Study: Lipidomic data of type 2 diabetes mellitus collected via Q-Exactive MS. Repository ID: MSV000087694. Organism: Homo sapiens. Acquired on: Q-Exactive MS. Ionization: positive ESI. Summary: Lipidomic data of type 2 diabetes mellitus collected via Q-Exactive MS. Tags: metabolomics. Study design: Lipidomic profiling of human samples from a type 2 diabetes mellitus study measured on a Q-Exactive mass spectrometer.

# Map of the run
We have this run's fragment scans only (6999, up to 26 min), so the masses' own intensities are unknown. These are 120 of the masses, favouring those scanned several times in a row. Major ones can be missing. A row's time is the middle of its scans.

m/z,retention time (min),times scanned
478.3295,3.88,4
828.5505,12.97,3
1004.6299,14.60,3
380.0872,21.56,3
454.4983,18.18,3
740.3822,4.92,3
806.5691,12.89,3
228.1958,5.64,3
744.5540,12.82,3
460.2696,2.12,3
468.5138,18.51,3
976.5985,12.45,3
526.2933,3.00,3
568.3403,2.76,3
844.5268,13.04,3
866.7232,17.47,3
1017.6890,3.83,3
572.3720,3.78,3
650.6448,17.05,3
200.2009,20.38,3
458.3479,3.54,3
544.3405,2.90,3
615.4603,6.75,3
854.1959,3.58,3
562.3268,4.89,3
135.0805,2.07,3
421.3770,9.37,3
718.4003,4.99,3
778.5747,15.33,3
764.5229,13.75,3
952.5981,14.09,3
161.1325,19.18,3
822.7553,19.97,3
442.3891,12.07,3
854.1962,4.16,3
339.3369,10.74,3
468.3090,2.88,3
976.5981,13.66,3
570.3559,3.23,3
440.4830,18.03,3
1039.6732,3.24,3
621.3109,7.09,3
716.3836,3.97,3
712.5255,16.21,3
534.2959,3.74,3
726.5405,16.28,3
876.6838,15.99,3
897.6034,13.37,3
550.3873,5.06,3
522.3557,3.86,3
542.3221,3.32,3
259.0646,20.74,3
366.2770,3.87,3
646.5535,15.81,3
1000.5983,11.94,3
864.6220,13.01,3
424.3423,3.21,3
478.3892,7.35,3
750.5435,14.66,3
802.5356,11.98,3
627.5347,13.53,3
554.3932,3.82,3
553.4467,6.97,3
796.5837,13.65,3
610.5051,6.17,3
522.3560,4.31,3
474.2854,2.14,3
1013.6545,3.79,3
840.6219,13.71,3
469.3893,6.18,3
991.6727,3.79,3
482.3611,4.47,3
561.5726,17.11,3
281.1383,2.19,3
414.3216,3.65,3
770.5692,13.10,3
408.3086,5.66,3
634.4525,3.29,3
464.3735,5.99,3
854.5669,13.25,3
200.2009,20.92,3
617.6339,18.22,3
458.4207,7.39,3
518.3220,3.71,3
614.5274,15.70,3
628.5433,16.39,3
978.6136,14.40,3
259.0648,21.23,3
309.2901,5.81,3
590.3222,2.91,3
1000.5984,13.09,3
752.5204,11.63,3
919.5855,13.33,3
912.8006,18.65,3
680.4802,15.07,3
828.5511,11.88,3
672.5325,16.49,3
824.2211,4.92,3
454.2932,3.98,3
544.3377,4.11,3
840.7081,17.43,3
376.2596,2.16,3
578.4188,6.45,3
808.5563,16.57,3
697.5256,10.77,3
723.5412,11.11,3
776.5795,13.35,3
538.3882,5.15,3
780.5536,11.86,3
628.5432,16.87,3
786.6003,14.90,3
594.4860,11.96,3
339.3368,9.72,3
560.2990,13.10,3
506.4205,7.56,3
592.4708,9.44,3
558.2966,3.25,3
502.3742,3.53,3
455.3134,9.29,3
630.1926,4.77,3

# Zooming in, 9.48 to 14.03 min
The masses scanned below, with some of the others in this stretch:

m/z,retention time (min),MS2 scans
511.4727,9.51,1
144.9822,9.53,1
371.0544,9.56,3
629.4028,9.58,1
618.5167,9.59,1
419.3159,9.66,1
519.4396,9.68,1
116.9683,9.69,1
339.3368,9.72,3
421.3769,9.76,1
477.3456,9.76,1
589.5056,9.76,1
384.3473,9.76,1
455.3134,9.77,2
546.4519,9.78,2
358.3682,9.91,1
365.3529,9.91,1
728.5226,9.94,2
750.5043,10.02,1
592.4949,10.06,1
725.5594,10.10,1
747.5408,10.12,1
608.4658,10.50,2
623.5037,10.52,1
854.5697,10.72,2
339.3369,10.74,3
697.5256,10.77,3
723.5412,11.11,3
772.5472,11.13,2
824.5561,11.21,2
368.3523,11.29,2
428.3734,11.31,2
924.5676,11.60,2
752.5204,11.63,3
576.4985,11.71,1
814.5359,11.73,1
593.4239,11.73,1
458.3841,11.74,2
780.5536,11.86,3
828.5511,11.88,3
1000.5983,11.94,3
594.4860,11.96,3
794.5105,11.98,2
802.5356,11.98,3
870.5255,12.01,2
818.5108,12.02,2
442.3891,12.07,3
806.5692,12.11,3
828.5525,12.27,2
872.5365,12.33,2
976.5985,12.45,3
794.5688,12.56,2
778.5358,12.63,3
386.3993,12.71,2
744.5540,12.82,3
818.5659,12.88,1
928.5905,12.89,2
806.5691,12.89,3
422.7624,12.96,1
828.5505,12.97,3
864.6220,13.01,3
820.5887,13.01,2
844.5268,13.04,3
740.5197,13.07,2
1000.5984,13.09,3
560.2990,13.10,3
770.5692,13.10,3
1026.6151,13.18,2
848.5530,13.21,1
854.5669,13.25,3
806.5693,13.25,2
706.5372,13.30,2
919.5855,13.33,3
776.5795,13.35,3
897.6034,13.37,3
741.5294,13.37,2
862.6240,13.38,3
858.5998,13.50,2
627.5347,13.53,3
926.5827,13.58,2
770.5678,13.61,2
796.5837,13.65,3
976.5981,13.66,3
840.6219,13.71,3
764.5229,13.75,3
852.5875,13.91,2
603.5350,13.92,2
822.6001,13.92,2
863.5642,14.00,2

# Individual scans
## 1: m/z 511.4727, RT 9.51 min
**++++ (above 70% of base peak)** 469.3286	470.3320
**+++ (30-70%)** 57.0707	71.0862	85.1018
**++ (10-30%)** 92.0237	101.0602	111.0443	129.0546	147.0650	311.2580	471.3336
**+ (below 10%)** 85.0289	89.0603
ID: Composition C32H63O4+; not identified further. Likely class: Fatty Acyls.
Annotated peaks:
57.0707 C4H9+
71.0862 C5H11+
85.0289 C4H5O2+
85.1018 C6H13+
101.0602 C5H9O2+
111.0443 C6H7O2+
129.0546 C6H9O3+
147.0650 C6H11O4+

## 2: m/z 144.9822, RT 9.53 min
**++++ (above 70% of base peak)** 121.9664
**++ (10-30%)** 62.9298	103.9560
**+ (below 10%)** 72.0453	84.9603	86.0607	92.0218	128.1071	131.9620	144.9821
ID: Likely inorganic or metal-containing ion.

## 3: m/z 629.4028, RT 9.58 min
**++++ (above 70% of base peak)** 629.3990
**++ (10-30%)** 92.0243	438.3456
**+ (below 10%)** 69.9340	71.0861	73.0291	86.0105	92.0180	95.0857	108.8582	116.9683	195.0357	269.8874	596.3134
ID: Low-mass fragments fit 95.0857 C7H11+, 92.0243 C4H2N3+, 73.0291 C3H5O2+, 71.0861 C5H11+. No formula scored well. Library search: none.

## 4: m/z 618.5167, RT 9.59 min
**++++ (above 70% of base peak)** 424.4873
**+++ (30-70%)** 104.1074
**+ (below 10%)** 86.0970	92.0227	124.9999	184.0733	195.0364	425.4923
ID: Low-mass fragments fit 104.1074 C5H14NO+, 86.0970 C5H12N+. Often a marker: 104.1074 (choline); isomers are possible. No formula scored well. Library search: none.

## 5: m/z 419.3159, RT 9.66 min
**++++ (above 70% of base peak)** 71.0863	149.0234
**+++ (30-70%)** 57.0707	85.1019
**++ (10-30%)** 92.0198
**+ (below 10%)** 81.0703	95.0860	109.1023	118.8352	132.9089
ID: Likely formula C26H42O4 ([M+H]+, ion C26H43O4+). Likely class: Benzene and substituted derivatives.
Annotated peaks:
57.0707 C4H9+
71.0863 C5H11+
81.0703 C6H9+
85.1019 C6H13+
95.0860 C7H11+
109.1023 C8H13+
149.0234 C8H5O3+

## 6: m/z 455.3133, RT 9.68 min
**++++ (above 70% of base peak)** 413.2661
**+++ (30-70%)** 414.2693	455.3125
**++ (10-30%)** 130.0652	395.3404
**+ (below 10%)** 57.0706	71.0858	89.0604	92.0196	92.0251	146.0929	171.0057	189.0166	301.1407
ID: Tentative composition C27H44NaO4+. A better scan would help confirm this.

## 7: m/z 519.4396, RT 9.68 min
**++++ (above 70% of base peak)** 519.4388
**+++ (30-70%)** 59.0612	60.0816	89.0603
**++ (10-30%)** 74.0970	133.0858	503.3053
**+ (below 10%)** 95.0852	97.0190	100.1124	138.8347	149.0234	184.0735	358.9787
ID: Composition C31H60NaO4+; not identified further. This ion alone may not settle the call.

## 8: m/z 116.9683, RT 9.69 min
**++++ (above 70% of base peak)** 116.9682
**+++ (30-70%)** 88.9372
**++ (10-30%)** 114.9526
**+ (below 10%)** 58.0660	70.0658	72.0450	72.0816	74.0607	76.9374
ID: Likely inorganic or metal-containing ion.

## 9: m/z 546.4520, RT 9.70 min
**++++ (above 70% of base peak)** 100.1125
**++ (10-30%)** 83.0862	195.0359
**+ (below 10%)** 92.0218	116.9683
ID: Candidate ion formulas, none certain: C34H60NO4+, score 0.62. If C34H60NO4+: peaks explained: 100.1125 C6H14N+, 83.0862 C6H11+. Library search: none.

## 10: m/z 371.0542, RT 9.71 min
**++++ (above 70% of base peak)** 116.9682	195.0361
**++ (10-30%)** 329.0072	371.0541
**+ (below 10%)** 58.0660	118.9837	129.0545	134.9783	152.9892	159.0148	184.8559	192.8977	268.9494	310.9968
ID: Likely metal adduct ion.

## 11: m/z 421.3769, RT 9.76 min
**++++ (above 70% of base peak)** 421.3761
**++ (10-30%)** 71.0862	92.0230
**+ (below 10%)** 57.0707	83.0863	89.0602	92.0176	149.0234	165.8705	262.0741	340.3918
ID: Low-mass fragments fit 149.0234 C8H5O3+, 89.0602 C4H9O2+, 83.0863 C6H11+, 71.0862 C5H11+. Often a marker: 149.0234 (phthalate), 89.0602 (polyethylene glycol unit); isomers are possible. No formula scored well. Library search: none.

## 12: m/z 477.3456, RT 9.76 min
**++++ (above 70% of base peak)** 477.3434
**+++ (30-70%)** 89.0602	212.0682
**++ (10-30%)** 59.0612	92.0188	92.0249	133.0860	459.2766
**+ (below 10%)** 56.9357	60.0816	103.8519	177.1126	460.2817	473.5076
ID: Low-mass fragments fit 133.0860 C6H13O3+, 92.0249 C4H2N3+, 89.0602 C4H9O2+. Often a marker: 133.0860 (polyethylene glycol unit), 89.0602 (polyethylene glycol unit); isomers are possible. No formula scored well. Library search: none.

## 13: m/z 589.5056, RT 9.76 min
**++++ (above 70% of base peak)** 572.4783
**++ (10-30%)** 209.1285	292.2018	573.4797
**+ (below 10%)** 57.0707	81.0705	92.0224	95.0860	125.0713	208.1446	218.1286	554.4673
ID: Likely formula C35H61N3O3 ([M+NH4]+, ion C35H65N4O3+).

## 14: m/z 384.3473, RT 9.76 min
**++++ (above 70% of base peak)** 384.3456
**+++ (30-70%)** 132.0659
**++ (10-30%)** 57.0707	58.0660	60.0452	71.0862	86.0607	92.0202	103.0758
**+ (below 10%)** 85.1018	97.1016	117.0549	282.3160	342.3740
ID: Low-mass fragments fit 132.0659 C5H10NO3+, 117.0549 C5H9O3+, 103.0758 C5H11O2+, 97.1016 C7H13+, 86.0607 C4H8NO+, 85.1018 C6H13+, 71.0862 C5H11+. No formula scored well. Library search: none.

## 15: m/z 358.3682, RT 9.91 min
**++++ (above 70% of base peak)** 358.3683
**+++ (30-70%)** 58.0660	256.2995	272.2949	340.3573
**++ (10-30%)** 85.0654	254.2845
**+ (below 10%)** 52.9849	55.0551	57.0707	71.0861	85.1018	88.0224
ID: Composition C22H48NO2+; not identified further.
Annotated peaks:
55.0551 C4H7+
57.0707 C4H9+
58.0660 C3H8N+
71.0861 C5H11+
85.0654 C5H9O+
85.1018 C6H13+
254.2845 C17H36N+
272.2949 C17H38NO+ (C5H10O lost)
358.3683 C22H48NO2+ precursor

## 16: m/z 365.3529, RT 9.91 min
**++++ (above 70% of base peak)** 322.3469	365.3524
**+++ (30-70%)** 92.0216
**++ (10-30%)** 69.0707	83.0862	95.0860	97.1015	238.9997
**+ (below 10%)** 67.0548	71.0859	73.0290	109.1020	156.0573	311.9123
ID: Likely formula C23H44N2O ([M+H]+, ion C23H45N2O+).

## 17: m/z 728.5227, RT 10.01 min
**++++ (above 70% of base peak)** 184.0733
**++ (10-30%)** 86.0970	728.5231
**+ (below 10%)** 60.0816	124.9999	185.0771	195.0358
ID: Fragments are those of a phosphatidylcholine. Mass fits PC 32:3, C40H74NO8P, as [M+H]+.
Annotated peaks:
86.0970 C5H12N+
124.9999 C2H6O4P+
184.0733 C5H15NO4P+
728.5231 C40H75NO8P+ precursor

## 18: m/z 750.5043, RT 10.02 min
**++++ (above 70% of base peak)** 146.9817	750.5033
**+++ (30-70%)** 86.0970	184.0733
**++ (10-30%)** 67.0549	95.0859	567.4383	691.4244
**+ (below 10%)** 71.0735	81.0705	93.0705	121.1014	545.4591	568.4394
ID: Elutes with scan 17, and together they fit one molecule, C40H74NO8P, as [M+H]+ there and [M+Na]+ here. The ion is then C40H74NNaO8P+.
Annotated peaks:
67.0549 C5H7+
81.0705 C6H9+
86.0970 C5H12N+
93.0705 C7H9+
95.0859 C7H11+
121.1014 C9H13+
146.9817 C2H5NaO4P+
545.4591 C35H61O4+
750.5033 C40H74NNaO8P+ precursor

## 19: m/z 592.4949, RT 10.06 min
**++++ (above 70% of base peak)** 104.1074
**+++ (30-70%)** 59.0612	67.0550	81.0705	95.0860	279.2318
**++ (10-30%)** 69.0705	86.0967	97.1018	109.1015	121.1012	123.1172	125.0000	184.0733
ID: Composition C36H66NO5+; not identified further.
Annotated peaks:
67.0550 C5H7+
69.0705 C5H9+
81.0705 C6H9+
95.0860 C7H11+
97.1018 C7H13+
109.1015 C8H13+
121.1012 C9H13+
123.1172 C9H15+

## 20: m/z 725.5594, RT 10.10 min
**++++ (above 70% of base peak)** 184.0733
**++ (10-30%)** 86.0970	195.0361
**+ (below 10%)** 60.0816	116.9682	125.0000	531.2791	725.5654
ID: Probably SM 36:4;O2, C41H77N2O6P, as [M+H]+.
Annotated peaks:
86.0970 C5H12N+
125.0000 C2H6O4P+
184.0733 C5H15NO4P+
725.5654 C41H78N2O6P+ precursor

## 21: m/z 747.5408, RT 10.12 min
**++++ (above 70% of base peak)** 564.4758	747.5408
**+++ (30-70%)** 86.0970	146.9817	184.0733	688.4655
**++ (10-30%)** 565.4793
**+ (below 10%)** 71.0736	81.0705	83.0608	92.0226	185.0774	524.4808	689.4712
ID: Elutes with scan 20, and together they fit one molecule, C41H77N2O6P, as [M+H]+ there and [M+Na]+ here. That would make the ion C41H77N2NaO6P+.
Annotated peaks:
86.0970 C5H12N+
146.9817 C2H5NaO4P+
524.4808 C34H63NNaO+
747.5408 C41H77N2NaO6P+ precursor

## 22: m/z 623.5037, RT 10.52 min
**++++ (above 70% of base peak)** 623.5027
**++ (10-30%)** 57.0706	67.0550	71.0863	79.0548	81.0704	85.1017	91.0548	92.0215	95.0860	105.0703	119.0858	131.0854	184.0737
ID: Low-mass fragments fit 119.0858 C9H11+, 105.0703 C8H9+, 95.0860 C7H11+, 91.0548 C7H7+, 85.1017 C6H13+, 81.0704 C6H9+, 79.0548 C6H7+, 71.0863 C5H11+, 67.0550 C5H7+, 57.0706 C4H9+. Often a marker: 91.0548 (benzyl or tropylium); isomers are possible. No formula scored well. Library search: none.

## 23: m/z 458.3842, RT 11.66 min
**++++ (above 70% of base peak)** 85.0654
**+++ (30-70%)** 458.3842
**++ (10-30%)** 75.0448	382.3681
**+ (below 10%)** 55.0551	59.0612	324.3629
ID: Tentative composition C26H52NO5+.
Annotated peaks:
55.0551 C4H7+
75.0448 C3H7O2+
85.0654 C5H9O+
382.3681 C24H48NO2+ (C2H4O3 lost)
458.3842 C26H52NO5+ precursor

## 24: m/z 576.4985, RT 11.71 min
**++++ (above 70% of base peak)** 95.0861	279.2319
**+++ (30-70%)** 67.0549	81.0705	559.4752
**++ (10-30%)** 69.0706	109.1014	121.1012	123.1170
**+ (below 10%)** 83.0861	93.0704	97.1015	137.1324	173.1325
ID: Likely formula C36H62O4 ([M+NH4]+, ion C36H66NO4+).
Structure candidates for C36H62O4 [M+NH4]+, most likely first:
CCCCCC=CCC=CCCCCCCCC(=O)OC(C=CC=CCCCCCCCC(=O)O)CCCCC 0.07
CCCCCC=CCC=CCCCCCCCC(=O)OC(CCCCCCC=CCC=CCCCCC)C(=O)O 0.06
not listed 0.87
Annotated peaks:
67.0549 C5H7+
69.0706 C5H9+
81.0705 C6H9+
83.0861 C6H11+
93.0704 C7H9+
95.0861 C7H11+
97.1015 C7H13+
109.1014 C8H13+
121.1012 C9H13+
123.1170 C9H15+
137.1324 C10H17+
173.1325 C13H17+
279.2319 C18H31O2+
559.4752 C36H63O4+ (NH3 lost)

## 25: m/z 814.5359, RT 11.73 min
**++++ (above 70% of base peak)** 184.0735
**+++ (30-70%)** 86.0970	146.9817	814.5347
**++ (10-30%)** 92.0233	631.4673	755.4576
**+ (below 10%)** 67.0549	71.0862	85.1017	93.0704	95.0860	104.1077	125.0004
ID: Composition C45H78NNaO8P+; not identified further. Likely class: Glycerophospholipids.
Annotated peaks:
67.0549 C5H7+
71.0862 C5H11+
85.1017 C6H13+
86.0970 C5H12N+
93.0704 C7H9+
95.0860 C7H11+
104.1077 C5H14NO+
146.9817 C2H5NaO4P+
814.5347 C45H78NNaO8P+ precursor

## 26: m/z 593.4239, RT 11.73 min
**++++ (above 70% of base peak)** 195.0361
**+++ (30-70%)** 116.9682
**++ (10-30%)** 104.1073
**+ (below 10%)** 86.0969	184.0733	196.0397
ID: Low-mass fragments fit 104.1073 C5H14NO+, 86.0969 C5H12N+. Often a marker: 104.1073 (choline); isomers are possible. No formula scored well. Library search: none.

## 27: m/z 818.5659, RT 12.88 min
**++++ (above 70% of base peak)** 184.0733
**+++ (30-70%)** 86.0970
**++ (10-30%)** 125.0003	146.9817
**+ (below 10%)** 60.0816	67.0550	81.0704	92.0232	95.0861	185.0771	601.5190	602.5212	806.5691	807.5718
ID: Likely formula C47H80NO8P ([M+H]+, ion C47H81NO8P+). Likely class: Glycerophospholipids.
Annotated peaks:
86.0970 C5H12N+
125.0003 C2H6O4P+
184.0733 C5H15NO4P+

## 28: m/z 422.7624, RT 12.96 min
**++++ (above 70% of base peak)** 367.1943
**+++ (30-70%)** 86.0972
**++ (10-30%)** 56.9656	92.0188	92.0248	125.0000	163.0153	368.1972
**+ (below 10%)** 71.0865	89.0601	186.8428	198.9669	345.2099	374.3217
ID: Low-mass fragments fit 92.0248 C4H2N3+, 89.0601 C4H9O2+, 86.0972 C5H12N+. Often a marker: 86.0972 (leucine or isoleucine immonium); isomers are possible. No formula scored well. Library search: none.

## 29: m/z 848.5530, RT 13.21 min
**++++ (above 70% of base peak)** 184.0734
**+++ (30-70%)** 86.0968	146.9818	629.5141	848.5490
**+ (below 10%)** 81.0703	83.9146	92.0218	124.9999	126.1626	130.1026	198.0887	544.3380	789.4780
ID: Low-mass fragments fit 86.0968 C5H12N+, 81.0703 C6H9+. No formula scored well. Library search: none.

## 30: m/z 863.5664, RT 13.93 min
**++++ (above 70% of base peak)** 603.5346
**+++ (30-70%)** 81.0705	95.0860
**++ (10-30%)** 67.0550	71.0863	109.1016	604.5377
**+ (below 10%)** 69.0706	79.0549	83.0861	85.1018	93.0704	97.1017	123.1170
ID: Composition C45H84O13P+; not identified further. Likely class: Glycerophospholipids.
Annotated peaks:
67.0550 C5H7+
69.0706 C5H9+
71.0863 C5H11+
79.0549 C6H7+
81.0705 C6H9+
83.0861 C6H11+
85.1018 C6H13+
93.0704 C7H9+
95.0860 C7H11+
97.1017 C7H13+
109.1016 C8H13+
123.1170 C9H15+

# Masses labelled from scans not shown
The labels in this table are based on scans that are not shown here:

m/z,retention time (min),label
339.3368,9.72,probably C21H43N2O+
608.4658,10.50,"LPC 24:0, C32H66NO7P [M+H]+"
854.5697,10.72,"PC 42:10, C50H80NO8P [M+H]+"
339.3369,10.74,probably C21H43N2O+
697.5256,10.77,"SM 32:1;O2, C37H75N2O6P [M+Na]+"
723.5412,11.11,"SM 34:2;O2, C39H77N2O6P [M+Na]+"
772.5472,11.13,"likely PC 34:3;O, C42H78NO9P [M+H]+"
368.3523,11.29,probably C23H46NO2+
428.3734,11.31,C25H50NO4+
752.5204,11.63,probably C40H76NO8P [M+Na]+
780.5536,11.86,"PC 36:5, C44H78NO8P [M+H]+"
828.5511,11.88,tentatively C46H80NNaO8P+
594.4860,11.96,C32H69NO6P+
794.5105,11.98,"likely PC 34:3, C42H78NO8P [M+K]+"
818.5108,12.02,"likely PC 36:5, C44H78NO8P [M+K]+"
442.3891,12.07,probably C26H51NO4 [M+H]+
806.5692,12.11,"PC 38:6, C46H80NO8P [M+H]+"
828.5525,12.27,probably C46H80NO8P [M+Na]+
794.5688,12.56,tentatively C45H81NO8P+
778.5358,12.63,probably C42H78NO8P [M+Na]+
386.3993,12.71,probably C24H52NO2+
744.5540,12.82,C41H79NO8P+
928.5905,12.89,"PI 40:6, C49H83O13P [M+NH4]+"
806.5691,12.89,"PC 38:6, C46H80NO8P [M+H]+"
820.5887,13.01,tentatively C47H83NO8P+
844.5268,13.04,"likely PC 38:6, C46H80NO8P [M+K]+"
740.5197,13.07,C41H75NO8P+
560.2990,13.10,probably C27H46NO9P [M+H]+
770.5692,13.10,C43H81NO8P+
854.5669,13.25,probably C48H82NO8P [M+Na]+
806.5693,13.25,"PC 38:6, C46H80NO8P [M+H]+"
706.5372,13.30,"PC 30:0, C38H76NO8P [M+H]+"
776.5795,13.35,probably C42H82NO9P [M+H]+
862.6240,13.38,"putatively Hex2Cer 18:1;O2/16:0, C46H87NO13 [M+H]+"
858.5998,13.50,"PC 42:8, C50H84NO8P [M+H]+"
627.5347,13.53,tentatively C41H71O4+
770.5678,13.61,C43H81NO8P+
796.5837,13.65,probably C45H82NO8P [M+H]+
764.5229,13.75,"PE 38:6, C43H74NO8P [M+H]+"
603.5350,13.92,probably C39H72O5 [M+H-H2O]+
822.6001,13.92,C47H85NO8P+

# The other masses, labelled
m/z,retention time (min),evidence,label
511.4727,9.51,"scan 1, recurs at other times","C32H63O4+ (perhaps background, or a peak's tail)"
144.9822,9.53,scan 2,probably an inorganic or metal-containing ion
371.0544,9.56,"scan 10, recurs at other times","probably a metal adduct ion (perhaps background, or a peak's tail)"
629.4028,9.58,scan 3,unknown
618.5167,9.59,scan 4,unknown
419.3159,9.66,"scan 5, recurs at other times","probably C26H42O4 [M+H]+ (perhaps background, or a peak's tail)"
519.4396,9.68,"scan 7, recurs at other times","probably C31H60NaO4+ (perhaps background, or a peak's tail)"
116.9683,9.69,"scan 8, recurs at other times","probably an inorganic or metal-containing ion (perhaps background, or a peak's tail)"
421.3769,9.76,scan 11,unknown
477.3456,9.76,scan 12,unknown
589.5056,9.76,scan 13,probably C35H61N3O3 [M+NH4]+
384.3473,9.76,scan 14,unknown
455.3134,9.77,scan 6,tentatively C27H44NaO4+
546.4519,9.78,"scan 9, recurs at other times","unknown (perhaps background, or a peak's tail)"
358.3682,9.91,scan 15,C22H48NO2+
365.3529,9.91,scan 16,probably C23H44N2O [M+H]+
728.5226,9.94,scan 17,"PC 32:3, C40H74NO8P [M+H]+"
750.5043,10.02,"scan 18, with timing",probably [M+Na]+ of the molecule that gives 728.5226 (PC 32:3)
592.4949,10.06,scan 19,C36H66NO5+
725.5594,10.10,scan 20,"likely SM 36:4;O2, C41H77N2O6P [M+H]+"
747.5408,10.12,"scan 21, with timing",probably [M+Na]+ of the molecule that gives 725.5594 (likely SM 36:4;O2)
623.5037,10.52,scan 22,unknown
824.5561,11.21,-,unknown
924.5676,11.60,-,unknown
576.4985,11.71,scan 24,probably C36H62O4 [M+NH4]+
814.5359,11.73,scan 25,C45H78NNaO8P+
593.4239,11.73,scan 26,unknown
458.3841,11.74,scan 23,tentatively C26H52NO5+
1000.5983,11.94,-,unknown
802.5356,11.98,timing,probably [M+Na]+ of the molecule that gives 818.5108 (likely PC 36:5)
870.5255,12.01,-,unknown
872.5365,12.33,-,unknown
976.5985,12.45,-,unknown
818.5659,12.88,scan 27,probably C47H80NO8P [M+H]+
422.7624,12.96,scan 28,unknown
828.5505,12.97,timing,probably [M+Na]+ of the molecule that gives 844.5268 (likely PC 38:6)
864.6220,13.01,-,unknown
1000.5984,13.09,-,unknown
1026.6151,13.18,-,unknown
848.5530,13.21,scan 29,unknown
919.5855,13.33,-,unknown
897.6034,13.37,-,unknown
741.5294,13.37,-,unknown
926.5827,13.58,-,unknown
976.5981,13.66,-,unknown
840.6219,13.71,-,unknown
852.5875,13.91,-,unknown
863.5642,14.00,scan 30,C45H84O13P+

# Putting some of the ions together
- At 9.94 min, 2 masses probably come from one molecule, PC 32:3 (C40H74NO8P): 728.5226 [M+H]+ and 750.5043 [M+Na]+.
- At 10.10 min, 2 masses probably come from one molecule, likely SM 36:4;O2 (C41H77N2O6P): 725.5594 [M+H]+ and 747.5408 [M+Na]+.
- At 12.02 min, 2 masses probably come from one molecule, likely PC 36:5 (C44H78NO8P): 818.5108 [M+K]+ and 802.5356 [M+Na]+.
- At 13.04 min, 2 masses probably come from one molecule, likely PC 38:6 (C46H80NO8P): 844.5268 [M+K]+ and 828.5505 [M+Na]+.